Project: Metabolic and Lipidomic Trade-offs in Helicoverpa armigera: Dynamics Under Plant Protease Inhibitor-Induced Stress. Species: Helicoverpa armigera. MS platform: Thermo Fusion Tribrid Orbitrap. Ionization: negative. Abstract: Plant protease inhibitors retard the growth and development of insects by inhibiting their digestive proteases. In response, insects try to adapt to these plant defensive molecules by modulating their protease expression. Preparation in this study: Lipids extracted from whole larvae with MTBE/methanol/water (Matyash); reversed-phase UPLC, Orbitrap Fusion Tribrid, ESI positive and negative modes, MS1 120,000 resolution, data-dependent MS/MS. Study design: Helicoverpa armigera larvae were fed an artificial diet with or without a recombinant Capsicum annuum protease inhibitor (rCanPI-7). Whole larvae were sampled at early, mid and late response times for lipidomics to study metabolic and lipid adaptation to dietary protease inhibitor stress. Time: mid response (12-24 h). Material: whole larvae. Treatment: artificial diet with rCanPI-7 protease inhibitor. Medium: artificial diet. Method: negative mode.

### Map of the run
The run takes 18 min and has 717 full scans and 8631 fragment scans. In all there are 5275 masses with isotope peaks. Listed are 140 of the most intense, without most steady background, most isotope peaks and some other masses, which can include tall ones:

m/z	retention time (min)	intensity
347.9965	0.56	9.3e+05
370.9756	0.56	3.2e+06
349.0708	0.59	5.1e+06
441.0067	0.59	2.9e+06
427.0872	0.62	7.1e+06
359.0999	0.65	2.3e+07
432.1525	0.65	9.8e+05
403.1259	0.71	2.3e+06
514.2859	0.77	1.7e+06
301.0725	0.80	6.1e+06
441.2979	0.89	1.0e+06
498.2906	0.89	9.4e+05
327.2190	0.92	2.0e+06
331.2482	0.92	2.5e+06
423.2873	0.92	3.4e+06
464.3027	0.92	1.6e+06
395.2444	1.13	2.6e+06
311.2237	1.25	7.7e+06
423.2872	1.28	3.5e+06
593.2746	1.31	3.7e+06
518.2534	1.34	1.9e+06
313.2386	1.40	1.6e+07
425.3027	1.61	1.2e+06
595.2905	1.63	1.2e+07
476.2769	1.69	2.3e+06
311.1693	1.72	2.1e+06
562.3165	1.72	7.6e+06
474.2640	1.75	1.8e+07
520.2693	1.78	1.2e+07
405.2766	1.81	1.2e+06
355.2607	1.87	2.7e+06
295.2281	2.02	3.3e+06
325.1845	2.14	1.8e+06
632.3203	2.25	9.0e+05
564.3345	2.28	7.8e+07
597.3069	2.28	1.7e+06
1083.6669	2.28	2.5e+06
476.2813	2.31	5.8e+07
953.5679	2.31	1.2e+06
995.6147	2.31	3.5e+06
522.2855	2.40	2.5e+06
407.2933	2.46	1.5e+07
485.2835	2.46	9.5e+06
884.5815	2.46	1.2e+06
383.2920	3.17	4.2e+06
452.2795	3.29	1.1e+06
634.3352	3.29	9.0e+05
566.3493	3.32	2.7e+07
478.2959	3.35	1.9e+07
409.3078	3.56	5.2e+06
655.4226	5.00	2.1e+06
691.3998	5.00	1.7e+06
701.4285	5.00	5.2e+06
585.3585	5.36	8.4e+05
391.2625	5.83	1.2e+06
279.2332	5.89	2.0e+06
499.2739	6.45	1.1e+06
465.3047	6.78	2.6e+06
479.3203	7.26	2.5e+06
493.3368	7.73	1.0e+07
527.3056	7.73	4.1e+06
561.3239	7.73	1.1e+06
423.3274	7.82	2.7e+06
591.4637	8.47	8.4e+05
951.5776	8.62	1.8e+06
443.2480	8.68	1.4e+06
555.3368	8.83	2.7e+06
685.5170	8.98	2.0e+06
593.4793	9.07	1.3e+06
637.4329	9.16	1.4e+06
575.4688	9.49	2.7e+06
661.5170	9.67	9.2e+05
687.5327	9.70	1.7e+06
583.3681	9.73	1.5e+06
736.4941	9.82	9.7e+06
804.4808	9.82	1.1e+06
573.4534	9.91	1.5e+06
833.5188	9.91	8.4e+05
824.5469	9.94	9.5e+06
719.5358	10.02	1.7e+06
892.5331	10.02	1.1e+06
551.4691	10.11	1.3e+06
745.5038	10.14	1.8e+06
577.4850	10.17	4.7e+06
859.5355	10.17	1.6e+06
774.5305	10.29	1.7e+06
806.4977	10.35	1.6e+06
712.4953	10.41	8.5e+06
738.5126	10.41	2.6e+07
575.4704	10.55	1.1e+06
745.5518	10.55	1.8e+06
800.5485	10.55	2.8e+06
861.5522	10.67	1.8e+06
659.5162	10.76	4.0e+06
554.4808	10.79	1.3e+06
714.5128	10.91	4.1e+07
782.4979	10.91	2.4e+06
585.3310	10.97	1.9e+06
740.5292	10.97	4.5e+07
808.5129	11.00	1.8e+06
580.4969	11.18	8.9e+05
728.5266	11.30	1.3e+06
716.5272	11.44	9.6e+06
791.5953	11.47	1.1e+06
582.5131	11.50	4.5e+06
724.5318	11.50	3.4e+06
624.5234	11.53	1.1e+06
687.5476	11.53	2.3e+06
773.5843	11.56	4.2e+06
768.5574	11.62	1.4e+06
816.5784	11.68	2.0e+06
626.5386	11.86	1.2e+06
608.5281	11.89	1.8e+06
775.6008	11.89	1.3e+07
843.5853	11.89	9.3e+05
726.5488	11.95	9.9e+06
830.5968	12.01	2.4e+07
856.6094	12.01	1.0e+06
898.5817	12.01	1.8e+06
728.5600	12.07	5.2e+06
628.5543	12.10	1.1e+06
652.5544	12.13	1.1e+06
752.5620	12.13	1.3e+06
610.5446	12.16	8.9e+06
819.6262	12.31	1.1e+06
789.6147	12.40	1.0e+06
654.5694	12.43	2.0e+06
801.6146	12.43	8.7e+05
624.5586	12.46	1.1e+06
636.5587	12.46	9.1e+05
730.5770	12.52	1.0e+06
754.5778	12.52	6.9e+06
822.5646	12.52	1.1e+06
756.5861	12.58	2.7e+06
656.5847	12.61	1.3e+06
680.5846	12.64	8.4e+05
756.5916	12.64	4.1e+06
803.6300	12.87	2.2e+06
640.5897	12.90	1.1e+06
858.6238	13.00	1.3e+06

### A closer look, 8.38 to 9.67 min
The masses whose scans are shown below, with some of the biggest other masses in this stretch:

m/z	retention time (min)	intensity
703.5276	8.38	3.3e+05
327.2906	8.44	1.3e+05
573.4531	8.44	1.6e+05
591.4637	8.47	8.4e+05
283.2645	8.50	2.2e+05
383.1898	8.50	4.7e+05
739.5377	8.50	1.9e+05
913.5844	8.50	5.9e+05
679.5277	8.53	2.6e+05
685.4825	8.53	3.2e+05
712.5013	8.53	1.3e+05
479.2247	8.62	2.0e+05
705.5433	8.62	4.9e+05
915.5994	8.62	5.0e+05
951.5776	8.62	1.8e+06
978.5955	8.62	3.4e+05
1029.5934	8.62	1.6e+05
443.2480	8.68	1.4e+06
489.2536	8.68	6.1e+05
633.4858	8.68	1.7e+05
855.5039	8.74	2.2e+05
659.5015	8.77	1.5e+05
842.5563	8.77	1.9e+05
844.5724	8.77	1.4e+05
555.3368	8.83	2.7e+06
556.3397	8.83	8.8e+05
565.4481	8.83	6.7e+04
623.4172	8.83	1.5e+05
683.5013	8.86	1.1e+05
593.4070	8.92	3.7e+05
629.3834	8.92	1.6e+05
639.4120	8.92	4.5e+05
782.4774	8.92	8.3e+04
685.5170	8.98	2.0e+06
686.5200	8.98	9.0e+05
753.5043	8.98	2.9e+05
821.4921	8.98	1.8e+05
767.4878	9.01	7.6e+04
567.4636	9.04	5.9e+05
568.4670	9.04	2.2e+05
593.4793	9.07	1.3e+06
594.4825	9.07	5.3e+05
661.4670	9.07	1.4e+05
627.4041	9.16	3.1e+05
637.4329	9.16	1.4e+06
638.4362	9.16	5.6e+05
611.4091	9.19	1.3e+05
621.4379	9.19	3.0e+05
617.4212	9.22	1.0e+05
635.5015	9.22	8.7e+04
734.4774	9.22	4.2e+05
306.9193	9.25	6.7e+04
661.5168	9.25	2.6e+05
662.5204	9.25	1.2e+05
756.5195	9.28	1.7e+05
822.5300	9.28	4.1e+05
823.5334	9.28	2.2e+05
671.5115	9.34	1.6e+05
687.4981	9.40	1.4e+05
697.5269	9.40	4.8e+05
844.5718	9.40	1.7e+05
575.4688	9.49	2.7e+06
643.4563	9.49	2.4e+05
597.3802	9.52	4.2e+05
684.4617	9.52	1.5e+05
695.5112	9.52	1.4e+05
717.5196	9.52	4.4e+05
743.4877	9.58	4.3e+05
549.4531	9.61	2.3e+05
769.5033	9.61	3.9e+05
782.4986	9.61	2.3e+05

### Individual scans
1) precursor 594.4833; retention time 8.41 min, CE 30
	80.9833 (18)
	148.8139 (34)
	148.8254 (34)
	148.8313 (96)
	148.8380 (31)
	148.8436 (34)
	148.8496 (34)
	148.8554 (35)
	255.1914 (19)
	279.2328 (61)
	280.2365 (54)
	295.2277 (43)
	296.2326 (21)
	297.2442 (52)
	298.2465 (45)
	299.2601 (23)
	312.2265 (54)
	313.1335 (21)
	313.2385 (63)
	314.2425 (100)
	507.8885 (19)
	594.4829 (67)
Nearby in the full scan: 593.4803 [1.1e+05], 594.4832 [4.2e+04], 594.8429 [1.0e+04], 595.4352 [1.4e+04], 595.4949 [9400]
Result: Ion formula C36H65O6-; adduct and structure open. The selected precursor is its M+1 isotope peak.

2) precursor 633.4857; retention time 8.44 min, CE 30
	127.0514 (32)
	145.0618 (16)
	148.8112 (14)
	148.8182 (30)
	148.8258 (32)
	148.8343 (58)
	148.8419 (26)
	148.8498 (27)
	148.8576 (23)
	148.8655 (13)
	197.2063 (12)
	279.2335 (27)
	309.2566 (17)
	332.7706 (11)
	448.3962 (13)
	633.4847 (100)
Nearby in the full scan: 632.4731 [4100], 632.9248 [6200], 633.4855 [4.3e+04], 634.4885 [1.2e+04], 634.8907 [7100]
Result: No confident match or formula.

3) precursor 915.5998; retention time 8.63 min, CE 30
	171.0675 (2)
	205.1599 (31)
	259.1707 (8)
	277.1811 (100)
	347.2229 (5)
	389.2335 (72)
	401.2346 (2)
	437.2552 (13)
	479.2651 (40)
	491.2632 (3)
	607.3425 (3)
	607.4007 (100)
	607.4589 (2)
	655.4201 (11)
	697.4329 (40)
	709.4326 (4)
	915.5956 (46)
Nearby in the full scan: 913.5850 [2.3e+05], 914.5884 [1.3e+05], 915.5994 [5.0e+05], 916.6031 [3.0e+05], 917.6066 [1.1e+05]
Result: Tentatively CC(C)(C)c1cc(CCC(=O)OCC(CO)(COC(=O)CCc2cc(C(C)(C)C)c(O)c(C(C)(C)C)c2)COC(=O)CCc2cc(C(C)(C)C)c(O)c(C(C)(C)C)c2)cc(C(C)(C)C)c1O (C56H84O10, [M-H]-). Confidence 0.62. Likely class: Benzene and substituted derivatives.
Peaks: 205.1599 = C14H21O-; 259.1707 = C17H23O2-; 277.1811 = C17H25O3-; 347.2229 = C21H31O4-; 389.2335 = C23H33O5-; 437.2552 = C24H37O7-; 479.2651 = C26H39O8-; 607.4007 = C38H55O6-; 655.4201 = C39H59O8-; 697.4329 = C41H61O9-; 915.5956 = C56H83O10- (precursor)
Chance of each structure for C56H84O10 [M-H]-: 62% CC(C)(C)c1cc(CCC(=O)OCC(CO)(COC(=O)CCc2cc(C(C)(C)C)c(O)c(C(C)(C)C)c2)COC(=O)CCc2cc(C(C)(C)C)c(O)c(C(C)(C)C)c2)cc(C(C)(C)C)c1O; 38% something else

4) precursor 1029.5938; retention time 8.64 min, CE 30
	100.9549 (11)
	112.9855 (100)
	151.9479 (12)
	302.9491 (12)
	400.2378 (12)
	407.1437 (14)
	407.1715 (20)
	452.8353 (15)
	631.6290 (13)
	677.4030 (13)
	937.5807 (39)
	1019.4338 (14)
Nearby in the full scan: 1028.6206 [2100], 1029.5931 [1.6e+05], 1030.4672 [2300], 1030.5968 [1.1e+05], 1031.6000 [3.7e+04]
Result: Appears at about the same time as scan 3, and together they fit one molecule, C56H84O10, as [M-H]- there and [M+CF3COO]- here. The ion is then C58H84F3O12-.
Peaks: 112.9855 = C2F3O2-; 400.2378 = C26H31F3-•

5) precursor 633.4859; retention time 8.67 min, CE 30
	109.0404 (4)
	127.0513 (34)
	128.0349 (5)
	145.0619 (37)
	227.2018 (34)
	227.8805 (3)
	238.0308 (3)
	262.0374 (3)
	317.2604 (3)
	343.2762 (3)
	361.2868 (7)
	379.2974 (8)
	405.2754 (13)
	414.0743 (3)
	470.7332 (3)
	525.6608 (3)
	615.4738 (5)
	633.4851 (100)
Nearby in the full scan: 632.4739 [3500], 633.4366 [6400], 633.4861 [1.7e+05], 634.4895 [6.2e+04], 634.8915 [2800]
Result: Ion formula C37H65N2O6-; adduct and structure open. Confidence 0.96. Likely class: Carboxylic acids and derivatives.
Peaks: 109.0404 = C5H5N2O-; 127.0513 = C5H7N2O2-; 128.0349 = C5H6NO3-; 145.0619 = C5H9N2O3-; 227.2018 = C14H27O2-; 317.2604 = C20H33N2O-; 343.2762 = C22H35N2O-; 361.2868 = C22H37N2O2-; 379.2974 = C22H39N2O3-; 405.2754 = C23H37N2O4-; 615.4738 = C37H63N2O5-; 633.4851 = C37H65N2O6- (precursor)

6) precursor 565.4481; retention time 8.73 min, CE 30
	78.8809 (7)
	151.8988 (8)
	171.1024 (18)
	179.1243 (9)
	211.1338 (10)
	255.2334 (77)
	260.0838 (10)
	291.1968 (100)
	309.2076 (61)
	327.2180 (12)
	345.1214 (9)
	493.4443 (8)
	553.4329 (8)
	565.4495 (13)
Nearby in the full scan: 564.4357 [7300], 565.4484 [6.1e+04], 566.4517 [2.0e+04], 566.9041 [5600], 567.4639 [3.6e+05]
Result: Ion formula C34H61O6-; adduct and structure open. Confidence 1.00. Likely class: Fatty Acyls.
Peaks: 171.1024 = C9H15O3-; 211.1338 = C12H19O3-; 255.2334 = C16H31O2-; 291.1968 = C18H27O3-; 309.2076 = C18H29O4-; 327.2180 = C18H31O5-; 565.4495 = C34H61O6- (precursor)

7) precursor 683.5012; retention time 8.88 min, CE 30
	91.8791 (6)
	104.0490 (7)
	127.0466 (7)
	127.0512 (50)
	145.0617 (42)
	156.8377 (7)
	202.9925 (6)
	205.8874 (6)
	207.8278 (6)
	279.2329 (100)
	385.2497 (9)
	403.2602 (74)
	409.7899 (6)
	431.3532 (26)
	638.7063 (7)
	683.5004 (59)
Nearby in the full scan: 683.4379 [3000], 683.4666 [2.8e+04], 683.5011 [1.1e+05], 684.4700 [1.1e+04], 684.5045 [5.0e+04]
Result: Ion formula C41H67N2O6-; adduct and structure open. Confidence 0.98. Likely class: Carboxylic acids and derivatives.
Peaks: 127.0512 = C5H7N2O2-; 145.0617 = C5H9N2O3-; 279.2329 = C18H31O2-; 385.2497 = C23H33N2O3-; 403.2602 = C23H35N2O4-; 431.3532 = C28H47O3-; 683.5004 = C41H67N2O6- (precursor)

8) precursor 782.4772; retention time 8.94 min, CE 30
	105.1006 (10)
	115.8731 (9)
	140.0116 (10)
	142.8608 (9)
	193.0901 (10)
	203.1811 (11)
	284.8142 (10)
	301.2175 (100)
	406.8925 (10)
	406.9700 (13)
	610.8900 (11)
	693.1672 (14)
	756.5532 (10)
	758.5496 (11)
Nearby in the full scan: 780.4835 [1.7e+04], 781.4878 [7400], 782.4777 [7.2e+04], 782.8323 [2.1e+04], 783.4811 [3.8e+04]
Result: Lipid: PE 20:5_20:5 (C45H70NO8P, [M-H]-).
Peaks: 140.0116 = C2H7NO4P-; 203.1811 = C15H23-; 301.2175 = C20H29O2-

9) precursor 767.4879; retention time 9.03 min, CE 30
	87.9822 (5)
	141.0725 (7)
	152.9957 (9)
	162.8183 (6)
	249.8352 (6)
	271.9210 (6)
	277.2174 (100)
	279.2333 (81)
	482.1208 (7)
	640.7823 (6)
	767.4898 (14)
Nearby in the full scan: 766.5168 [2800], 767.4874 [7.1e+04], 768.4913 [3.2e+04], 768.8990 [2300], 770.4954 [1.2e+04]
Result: [M-H]- of PG 18:2_18:3, C42H73O10P (rule-based lipid annotation). Chain lengths come from the fragments; sn-positions and double-bond positions are open.
Peaks: 152.9957 = C3H6O5P-; 277.2174 = C18H29O2-; 279.2333 = C18H31O2-; 767.4898 = C42H72O10P- (precursor)

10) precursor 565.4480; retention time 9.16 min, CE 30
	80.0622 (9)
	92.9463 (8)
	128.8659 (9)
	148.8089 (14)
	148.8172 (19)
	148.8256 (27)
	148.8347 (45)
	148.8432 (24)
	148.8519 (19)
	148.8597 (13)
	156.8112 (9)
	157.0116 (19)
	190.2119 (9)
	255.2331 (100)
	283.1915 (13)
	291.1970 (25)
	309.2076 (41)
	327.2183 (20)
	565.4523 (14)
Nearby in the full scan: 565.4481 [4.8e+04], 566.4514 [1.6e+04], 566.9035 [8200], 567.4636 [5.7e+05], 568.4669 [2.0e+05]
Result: Ion formula C34H61O6-; adduct and structure open. Confidence 0.96.
Peaks: 255.2331 = C16H31O2-; 283.1915 = C16H27O4-; 291.1970 = C18H27O3-; 309.2076 = C18H29O4-; 327.2183 = C18H31O5-; 565.4523 = C34H61O6- (precursor)

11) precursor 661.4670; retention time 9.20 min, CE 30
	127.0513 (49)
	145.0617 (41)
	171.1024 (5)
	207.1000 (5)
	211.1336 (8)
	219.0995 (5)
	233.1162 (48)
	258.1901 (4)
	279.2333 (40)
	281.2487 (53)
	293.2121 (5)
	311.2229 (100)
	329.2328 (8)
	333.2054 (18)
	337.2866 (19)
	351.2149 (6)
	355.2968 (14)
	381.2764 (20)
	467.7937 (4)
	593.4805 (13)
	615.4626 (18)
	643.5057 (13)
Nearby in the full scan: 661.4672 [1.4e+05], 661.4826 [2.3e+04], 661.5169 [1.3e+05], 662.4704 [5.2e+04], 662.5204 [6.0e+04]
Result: Ion formula C37H66NaO8-; adduct and structure open. Confidence 0.98. Likely class: Fatty Acyls. This ion alone may not settle the call.
Peaks: 171.1024 = C9H15O3-; 207.1000 = C10H16NaO3-; 211.1336 = C12H19O3-; 219.0995 = C11H16NaO3-; 233.1162 = C12H18NaO3-; 279.2333 = C18H31O2-; 281.2487 = C18H33O2-; 293.2121 = C18H29O3-; 311.2229 = C18H31O4-; 333.2054 = C18H30NaO4-; 351.2149 = C18H32NaO5-; 355.2968 = C23H40NaO-; 381.2764 = C24H38NaO2-; 593.4805 = C36H65O6-; 615.4626 = C36H64NaO6-

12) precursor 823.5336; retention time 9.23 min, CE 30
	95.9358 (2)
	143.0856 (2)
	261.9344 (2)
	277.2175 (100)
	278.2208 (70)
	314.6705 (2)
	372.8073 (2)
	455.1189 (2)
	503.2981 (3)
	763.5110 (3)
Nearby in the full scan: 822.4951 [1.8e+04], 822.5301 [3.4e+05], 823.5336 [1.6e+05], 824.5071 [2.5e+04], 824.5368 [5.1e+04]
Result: Tentatively the lipid PC 36:6 (C44H76NO8P, [M+HCOO]-). The selected precursor is its M+1 isotope peak. Confidence 0.53.

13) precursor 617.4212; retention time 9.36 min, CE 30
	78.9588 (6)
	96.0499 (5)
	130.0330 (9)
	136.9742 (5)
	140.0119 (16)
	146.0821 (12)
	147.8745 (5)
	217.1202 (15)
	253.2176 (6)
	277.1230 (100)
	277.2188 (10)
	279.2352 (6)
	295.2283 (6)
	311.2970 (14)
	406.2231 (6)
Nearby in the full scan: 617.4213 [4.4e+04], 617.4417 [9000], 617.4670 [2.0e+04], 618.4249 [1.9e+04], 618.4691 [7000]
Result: Best ion formula, uncertain: C32H61N2O7S-. Confidence 0.66.
Peaks: 130.0330 = C5H8NOS-; 140.0119 = C6H4O4-•; 146.0821 = C6H12NO3-; 217.1202 = C9H17N2O4-; 253.2176 = C16H29O2-; 277.2188 = C18H29O2-; 295.2283 = C18H31O3-; 311.2970 = C20H39O2-

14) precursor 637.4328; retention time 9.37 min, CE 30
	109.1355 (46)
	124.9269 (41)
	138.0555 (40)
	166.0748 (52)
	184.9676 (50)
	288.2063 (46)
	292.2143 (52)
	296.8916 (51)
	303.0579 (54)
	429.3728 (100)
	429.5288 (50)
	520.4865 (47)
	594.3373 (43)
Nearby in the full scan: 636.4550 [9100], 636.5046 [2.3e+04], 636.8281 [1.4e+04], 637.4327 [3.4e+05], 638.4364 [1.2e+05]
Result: Best ion formula, uncertain: C36H61O9-. A better scan would help confirm this. Some main peaks are unassigned, so the spectrum may be mixed.

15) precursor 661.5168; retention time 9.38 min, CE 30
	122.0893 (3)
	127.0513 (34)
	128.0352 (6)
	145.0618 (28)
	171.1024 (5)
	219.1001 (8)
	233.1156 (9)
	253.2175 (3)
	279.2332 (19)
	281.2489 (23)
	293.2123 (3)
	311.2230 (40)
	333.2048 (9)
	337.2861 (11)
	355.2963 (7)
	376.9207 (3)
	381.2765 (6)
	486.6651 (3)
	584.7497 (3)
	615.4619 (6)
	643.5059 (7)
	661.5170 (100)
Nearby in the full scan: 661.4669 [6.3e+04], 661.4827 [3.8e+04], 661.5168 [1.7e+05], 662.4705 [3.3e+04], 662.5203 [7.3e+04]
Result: Best ion formula, uncertain: C39H69N2O6-. Confidence 0.58.
Peaks: 127.0513 = C5H7N2O2-; 128.0352 = C5H6NO3-; 145.0618 = C5H9N2O3-; 171.1024 = C9H15O3-; 233.1156 = C9H17N2O5-; 253.2175 = C16H29O2-; 279.2332 = C18H31O2-; 281.2489 = C18H33O2-; 293.2123 = C18H29O3-; 311.2230 = C18H31O4-; 333.2048 = C15H29N2O6-; 337.2861 = C20H37N2O2-; 355.2963 = C20H39N2O3-; 381.2765 = C21H37N2O4-; 615.4619 = C38H63O6-; 643.5059 = C39H67N2O5-; 661.5170 = C39H69N2O6- (precursor)
Chance of each structure for C39H70N2O6 [M-H]-: 9% CCCCCC=CCC=CCCCCCCCC(=O)OC(CCCCCCCC)CCCCCCC(=O)NC(CCC(N)=O)C(=O)O (in silico); 3% CCCCCC=CCC=CCCCCCCCC(=O)OC(CCCCCCC)CCCCCCCC(=O)NC(CCC(N)=O)C(=O)O (in silico); 88% something else

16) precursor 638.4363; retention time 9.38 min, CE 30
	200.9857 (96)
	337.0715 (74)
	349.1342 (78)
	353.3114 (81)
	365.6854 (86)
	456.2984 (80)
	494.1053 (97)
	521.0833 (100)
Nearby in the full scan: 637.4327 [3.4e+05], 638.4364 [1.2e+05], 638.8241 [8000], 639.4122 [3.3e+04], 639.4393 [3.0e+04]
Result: Best ion formula, uncertain: C36H61O9-. The selected precursor is its M+1 isotope peak.

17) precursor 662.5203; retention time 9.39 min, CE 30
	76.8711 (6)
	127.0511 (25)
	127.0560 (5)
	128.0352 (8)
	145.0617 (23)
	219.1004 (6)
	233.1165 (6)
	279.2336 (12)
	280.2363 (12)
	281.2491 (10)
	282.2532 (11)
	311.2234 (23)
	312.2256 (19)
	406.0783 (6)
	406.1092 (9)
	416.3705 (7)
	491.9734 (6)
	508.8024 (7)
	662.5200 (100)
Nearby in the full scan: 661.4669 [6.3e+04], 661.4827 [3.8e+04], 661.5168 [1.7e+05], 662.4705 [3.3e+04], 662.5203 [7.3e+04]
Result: Best ion formula, uncertain: C39H69N2O6-. The selected precursor is its M+1 isotope peak. Confidence 0.68.

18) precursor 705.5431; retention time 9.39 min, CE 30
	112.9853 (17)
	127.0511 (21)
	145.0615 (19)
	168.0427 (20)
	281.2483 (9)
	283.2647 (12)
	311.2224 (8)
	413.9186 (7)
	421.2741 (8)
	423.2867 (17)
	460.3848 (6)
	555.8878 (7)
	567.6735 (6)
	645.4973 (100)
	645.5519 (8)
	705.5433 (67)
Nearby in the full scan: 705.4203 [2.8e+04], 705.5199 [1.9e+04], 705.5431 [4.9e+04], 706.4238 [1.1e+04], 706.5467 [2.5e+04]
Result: Best ion formula, uncertain: C41H73N2O7-. A better scan would help confirm this. Confidence 0.79.
Peaks: 127.0511 = C5H7N2O2-; 145.0615 = C5H9N2O3-; 168.0427 = C8H8O4-•; 281.2483 = C18H33O2-; 283.2647 = C18H35O2-; 311.2224 = C18H31O4-; 423.2867 = C23H39N2O5-; 645.4973 = C39H67NO6-•; 705.5433 = C41H73N2O7- (precursor)

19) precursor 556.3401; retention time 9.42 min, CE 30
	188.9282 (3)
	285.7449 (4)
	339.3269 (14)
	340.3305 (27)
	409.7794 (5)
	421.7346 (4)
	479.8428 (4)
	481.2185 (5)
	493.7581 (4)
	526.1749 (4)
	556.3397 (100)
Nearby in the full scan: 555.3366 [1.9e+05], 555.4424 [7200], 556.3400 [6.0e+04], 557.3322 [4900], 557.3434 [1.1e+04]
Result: Ion formula C30H51O7S-; adduct and structure open. The selected precursor is its M+1 isotope peak.

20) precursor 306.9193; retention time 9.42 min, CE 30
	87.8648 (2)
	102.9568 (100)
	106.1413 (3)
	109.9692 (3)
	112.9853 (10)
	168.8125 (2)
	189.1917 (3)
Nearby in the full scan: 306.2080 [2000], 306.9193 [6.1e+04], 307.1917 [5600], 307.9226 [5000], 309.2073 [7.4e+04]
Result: Likely inorganic or metal-containing ion. Confidence 0.65.

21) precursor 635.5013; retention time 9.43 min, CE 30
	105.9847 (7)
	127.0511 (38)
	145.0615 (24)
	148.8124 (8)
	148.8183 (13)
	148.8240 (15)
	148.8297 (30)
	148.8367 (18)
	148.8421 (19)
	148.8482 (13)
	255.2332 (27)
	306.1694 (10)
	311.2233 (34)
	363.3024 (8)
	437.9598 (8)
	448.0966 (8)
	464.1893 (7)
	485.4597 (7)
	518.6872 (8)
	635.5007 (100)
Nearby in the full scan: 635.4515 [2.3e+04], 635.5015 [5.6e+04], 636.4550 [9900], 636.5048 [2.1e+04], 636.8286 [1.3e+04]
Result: Ion formula C37H67N2O6-; adduct and structure open. A better scan would help confirm this.

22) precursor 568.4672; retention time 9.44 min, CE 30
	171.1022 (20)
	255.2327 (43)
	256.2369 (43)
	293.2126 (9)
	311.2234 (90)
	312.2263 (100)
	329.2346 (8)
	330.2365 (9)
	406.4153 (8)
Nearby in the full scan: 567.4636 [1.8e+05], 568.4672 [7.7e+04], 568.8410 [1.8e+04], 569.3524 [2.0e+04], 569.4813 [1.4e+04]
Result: Ion formula C34H63O6-; adduct and structure open. The selected precursor is its M+1 isotope peak. Confidence 0.97.

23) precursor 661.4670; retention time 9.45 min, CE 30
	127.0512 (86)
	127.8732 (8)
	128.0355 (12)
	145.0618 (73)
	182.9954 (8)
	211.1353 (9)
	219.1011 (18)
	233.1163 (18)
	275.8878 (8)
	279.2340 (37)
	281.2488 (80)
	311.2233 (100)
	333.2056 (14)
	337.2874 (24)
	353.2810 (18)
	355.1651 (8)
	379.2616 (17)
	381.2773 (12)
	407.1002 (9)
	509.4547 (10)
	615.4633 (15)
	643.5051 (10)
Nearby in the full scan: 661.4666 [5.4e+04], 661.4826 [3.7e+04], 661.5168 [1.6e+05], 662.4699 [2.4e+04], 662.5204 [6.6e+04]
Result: Best ion formula, uncertain: C37H66NaO8-. This ion alone may not settle the call. Confidence 0.70. The spectrum may be mixed.
Peaks: 219.1011 = C11H16NaO3-; 233.1163 = C12H18NaO3-; 279.2340 = C18H31O2-; 281.2488 = C18H33O2-; 311.2233 = C18H31O4-; 353.2810 = C23H38NaO-; 381.2773 = C24H38NaO2-; 509.4547 = C30H62NaO4-; 615.4633 = C36H64NaO6-

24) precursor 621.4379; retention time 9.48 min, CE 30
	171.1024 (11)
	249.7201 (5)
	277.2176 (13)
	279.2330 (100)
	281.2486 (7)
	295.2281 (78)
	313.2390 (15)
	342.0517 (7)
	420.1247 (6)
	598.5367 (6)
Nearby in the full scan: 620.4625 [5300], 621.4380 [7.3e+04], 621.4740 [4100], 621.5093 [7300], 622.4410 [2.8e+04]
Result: Ion formula C36H61O8-; adduct and structure open. A better scan would help confirm this. Confidence 0.90.
Peaks: 171.1024 = C9H15O3-; 277.2176 = C18H29O2-; 279.2330 = C18H31O2-; 281.2486 = C18H33O2-; 295.2281 = C18H31O3-; 313.2390 = C18H33O4-

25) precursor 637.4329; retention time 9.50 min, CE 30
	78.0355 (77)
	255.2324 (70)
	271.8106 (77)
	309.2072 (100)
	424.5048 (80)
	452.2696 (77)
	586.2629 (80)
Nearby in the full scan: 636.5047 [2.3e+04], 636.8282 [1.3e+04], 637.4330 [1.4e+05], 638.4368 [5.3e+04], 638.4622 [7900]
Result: Best ion formula, uncertain: C36H61O9-. Some main peaks are unassigned, so the spectrum may be mixed.

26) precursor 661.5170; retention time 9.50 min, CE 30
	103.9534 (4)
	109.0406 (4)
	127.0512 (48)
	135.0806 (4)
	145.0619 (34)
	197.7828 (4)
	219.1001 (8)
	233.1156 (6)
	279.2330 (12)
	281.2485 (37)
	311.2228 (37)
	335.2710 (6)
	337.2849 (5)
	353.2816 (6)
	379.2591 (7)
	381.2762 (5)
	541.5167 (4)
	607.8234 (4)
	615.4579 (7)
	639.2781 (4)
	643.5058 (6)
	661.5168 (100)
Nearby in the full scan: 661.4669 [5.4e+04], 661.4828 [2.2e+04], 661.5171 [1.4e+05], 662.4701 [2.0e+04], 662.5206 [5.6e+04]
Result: Best ion formula, uncertain: C39H69N2O6-. Confidence 0.58.
Peaks: 109.0406 = C5H5N2O-; 127.0512 = C5H7N2O2-; 145.0619 = C5H9N2O3-; 233.1156 = C9H17N2O5-; 279.2330 = C18H31O2-; 281.2485 = C18H33O2-; 311.2228 = C18H31O4-; 335.2710 = C20H35N2O2-; 337.2849 = C20H37N2O2-; 353.2816 = C20H37N2O3-; 379.2591 = C21H35N2O4-; 381.2762 = C21H37N2O4-; 643.5058 = C39H67N2O5-; 661.5168 = C39H69N2O6- (precursor)
Chance of each structure for C39H70N2O6 [M-H]-: 9% CCCCCC=CCC=CCCCCCCCC(=O)OC(CCCCCCCC)CCCCCCC(=O)NC(CCC(N)=O)C(=O)O (in silico); 3% CCCCCC=CCC=CCCCCCCCC(=O)OC(CCCCCCC)CCCCCCCC(=O)NC(CCC(N)=O)C(=O)O (in silico); 88% something else

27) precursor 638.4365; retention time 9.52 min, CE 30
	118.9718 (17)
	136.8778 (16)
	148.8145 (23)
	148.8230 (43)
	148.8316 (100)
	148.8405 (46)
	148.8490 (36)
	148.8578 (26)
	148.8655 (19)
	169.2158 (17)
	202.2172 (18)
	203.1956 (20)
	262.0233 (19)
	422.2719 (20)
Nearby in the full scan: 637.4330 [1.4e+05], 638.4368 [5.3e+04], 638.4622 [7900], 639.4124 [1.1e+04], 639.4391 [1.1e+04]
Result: Best ion formula, uncertain: C36H61O9-. The selected precursor is its M+1 isotope peak.

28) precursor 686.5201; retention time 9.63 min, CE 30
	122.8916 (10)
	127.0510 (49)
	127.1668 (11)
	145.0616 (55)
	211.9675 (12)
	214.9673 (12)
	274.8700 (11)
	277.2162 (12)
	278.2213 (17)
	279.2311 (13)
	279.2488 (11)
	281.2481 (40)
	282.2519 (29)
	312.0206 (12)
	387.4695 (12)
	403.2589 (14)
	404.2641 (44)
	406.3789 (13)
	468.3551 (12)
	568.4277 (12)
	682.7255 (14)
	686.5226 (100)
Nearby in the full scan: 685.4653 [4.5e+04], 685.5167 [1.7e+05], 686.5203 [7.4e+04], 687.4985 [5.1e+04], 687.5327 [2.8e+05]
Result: C41H69N2O6-; most likely C41H70N2O6 as [M-H]-. No structure assigned. The selected precursor is its M+1 isotope peak. Confidence 0.77.

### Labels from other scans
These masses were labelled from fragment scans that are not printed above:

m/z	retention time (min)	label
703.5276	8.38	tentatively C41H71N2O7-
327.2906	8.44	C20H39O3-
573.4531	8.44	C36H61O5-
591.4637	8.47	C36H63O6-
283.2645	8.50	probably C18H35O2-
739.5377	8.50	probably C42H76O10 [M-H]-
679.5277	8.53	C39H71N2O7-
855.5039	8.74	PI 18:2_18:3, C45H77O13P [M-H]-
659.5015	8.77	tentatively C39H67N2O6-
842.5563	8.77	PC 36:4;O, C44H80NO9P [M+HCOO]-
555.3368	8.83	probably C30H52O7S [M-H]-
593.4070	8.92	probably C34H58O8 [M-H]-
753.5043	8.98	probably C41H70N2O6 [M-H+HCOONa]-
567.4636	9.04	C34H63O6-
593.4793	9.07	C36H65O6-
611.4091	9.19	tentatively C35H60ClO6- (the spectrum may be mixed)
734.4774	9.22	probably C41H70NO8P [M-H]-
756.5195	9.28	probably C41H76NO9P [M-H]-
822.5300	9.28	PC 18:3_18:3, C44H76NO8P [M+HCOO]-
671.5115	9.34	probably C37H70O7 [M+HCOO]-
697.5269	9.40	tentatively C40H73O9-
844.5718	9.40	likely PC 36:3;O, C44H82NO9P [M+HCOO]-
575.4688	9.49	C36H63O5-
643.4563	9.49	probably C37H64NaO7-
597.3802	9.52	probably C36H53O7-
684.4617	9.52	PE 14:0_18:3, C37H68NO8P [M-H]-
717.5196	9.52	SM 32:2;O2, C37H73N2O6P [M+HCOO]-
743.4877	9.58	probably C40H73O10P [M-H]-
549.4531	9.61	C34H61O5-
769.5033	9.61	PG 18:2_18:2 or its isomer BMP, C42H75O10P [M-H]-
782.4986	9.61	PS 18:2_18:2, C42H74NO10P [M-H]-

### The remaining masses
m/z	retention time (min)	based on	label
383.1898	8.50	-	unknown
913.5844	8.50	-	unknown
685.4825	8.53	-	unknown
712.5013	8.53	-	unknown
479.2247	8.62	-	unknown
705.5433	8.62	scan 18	tentatively C41H73N2O7-
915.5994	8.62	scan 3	tentatively CC(C)(C)c1cc(CCC(=O)OCC(CO)(COC(=O)CCc2cc(C(C)(C)C)c(O)c(C(C)(C)C)c2)COC(=O)CCc2cc(C(C)(C)C)c(O)c(C(C)(C)C)c2)cc(C(C)(C)C)c1O, C56H84O10 [M-H]-, usually a lab contaminant
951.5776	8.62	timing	probably [M+Cl]- of the molecule that gives 915.5994 (C56H84O10), usually a lab contaminant
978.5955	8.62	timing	probably [M+NO3]- of the molecule that gives 915.5994 (C56H84O10), usually a lab contaminant
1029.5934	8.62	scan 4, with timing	probably [M+CF3COO]- of the molecule that gives 915.5994 (C56H84O10), usually a lab contaminant
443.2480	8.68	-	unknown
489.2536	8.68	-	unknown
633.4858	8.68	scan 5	C37H65N2O6-
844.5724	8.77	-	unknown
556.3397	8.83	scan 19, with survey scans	probably an isotope peak of 555.3368
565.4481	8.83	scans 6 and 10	C34H61O6-
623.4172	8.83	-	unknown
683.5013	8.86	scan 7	C41H67N2O6-
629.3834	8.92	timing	probably [M+Cl]- of the molecule that gives 593.4070 (C34H58O8)
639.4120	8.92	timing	probably [M+HCOO]- of the molecule that gives 593.4070 (C34H58O8)
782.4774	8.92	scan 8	PE 20:5_20:5, C45H70NO8P [M-H]-
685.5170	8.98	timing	probably [M-H]- of the molecule that gives 753.5043 (C41H70N2O6)
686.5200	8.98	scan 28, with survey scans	probably an isotope peak of 685.5170
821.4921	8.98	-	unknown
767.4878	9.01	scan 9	PG 18:2_18:3 or its isomer BMP, C42H73O10P [M-H]-
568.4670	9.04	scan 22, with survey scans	probably an isotope peak of 567.4636
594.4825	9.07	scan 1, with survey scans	probably an isotope peak of 593.4793
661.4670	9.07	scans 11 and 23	probably C37H66NaO8-
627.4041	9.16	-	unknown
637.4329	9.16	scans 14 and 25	tentatively C36H61O9- (the spectrum may be mixed)
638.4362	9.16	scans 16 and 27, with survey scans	probably an isotope peak of 637.4329
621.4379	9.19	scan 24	probably C36H61O8-
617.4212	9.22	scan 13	tentatively C32H61N2O7S-
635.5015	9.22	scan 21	probably C37H67N2O6-
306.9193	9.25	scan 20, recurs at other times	probably an inorganic or metal-containing ion (perhaps background, or a peak's tail)
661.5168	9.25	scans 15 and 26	tentatively C39H69N2O6-
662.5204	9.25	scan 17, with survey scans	probably an isotope peak of 661.5168
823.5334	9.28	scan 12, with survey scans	probably an isotope peak of 822.5300
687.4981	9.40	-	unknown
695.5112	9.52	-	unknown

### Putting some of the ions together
- At 8.62 min, 4 masses probably come from one molecule, tentatively CC(C)(C)c1cc(CCC(=O)OCC(CO)(COC(=O)CCc2cc(C(C)(C)C)c(O)c(C(C)(C)C)c2)COC(=O)CCc2cc(C(C)(C)C)c(O)c(C(C)(C)C)c2)cc(C(C)(C)C)c1O (C56H84O10), usually a lab contaminant: 915.5994 [M-H]-, 951.5776 [M+Cl]-, 978.5955 [M+NO3]- and 1029.5934 [M+CF3COO]-.
- At 8.92 min, 3 masses probably come from one molecule, C34H58O8: 593.4070 [M-H]-, 639.4120 [M+HCOO]- and 629.3834 [M+Cl]-.
- At 8.98 min, 2 masses probably come from one molecule, C41H70N2O6: 753.5043 [M-H+HCOONa]- and 685.5170 [M-H]-.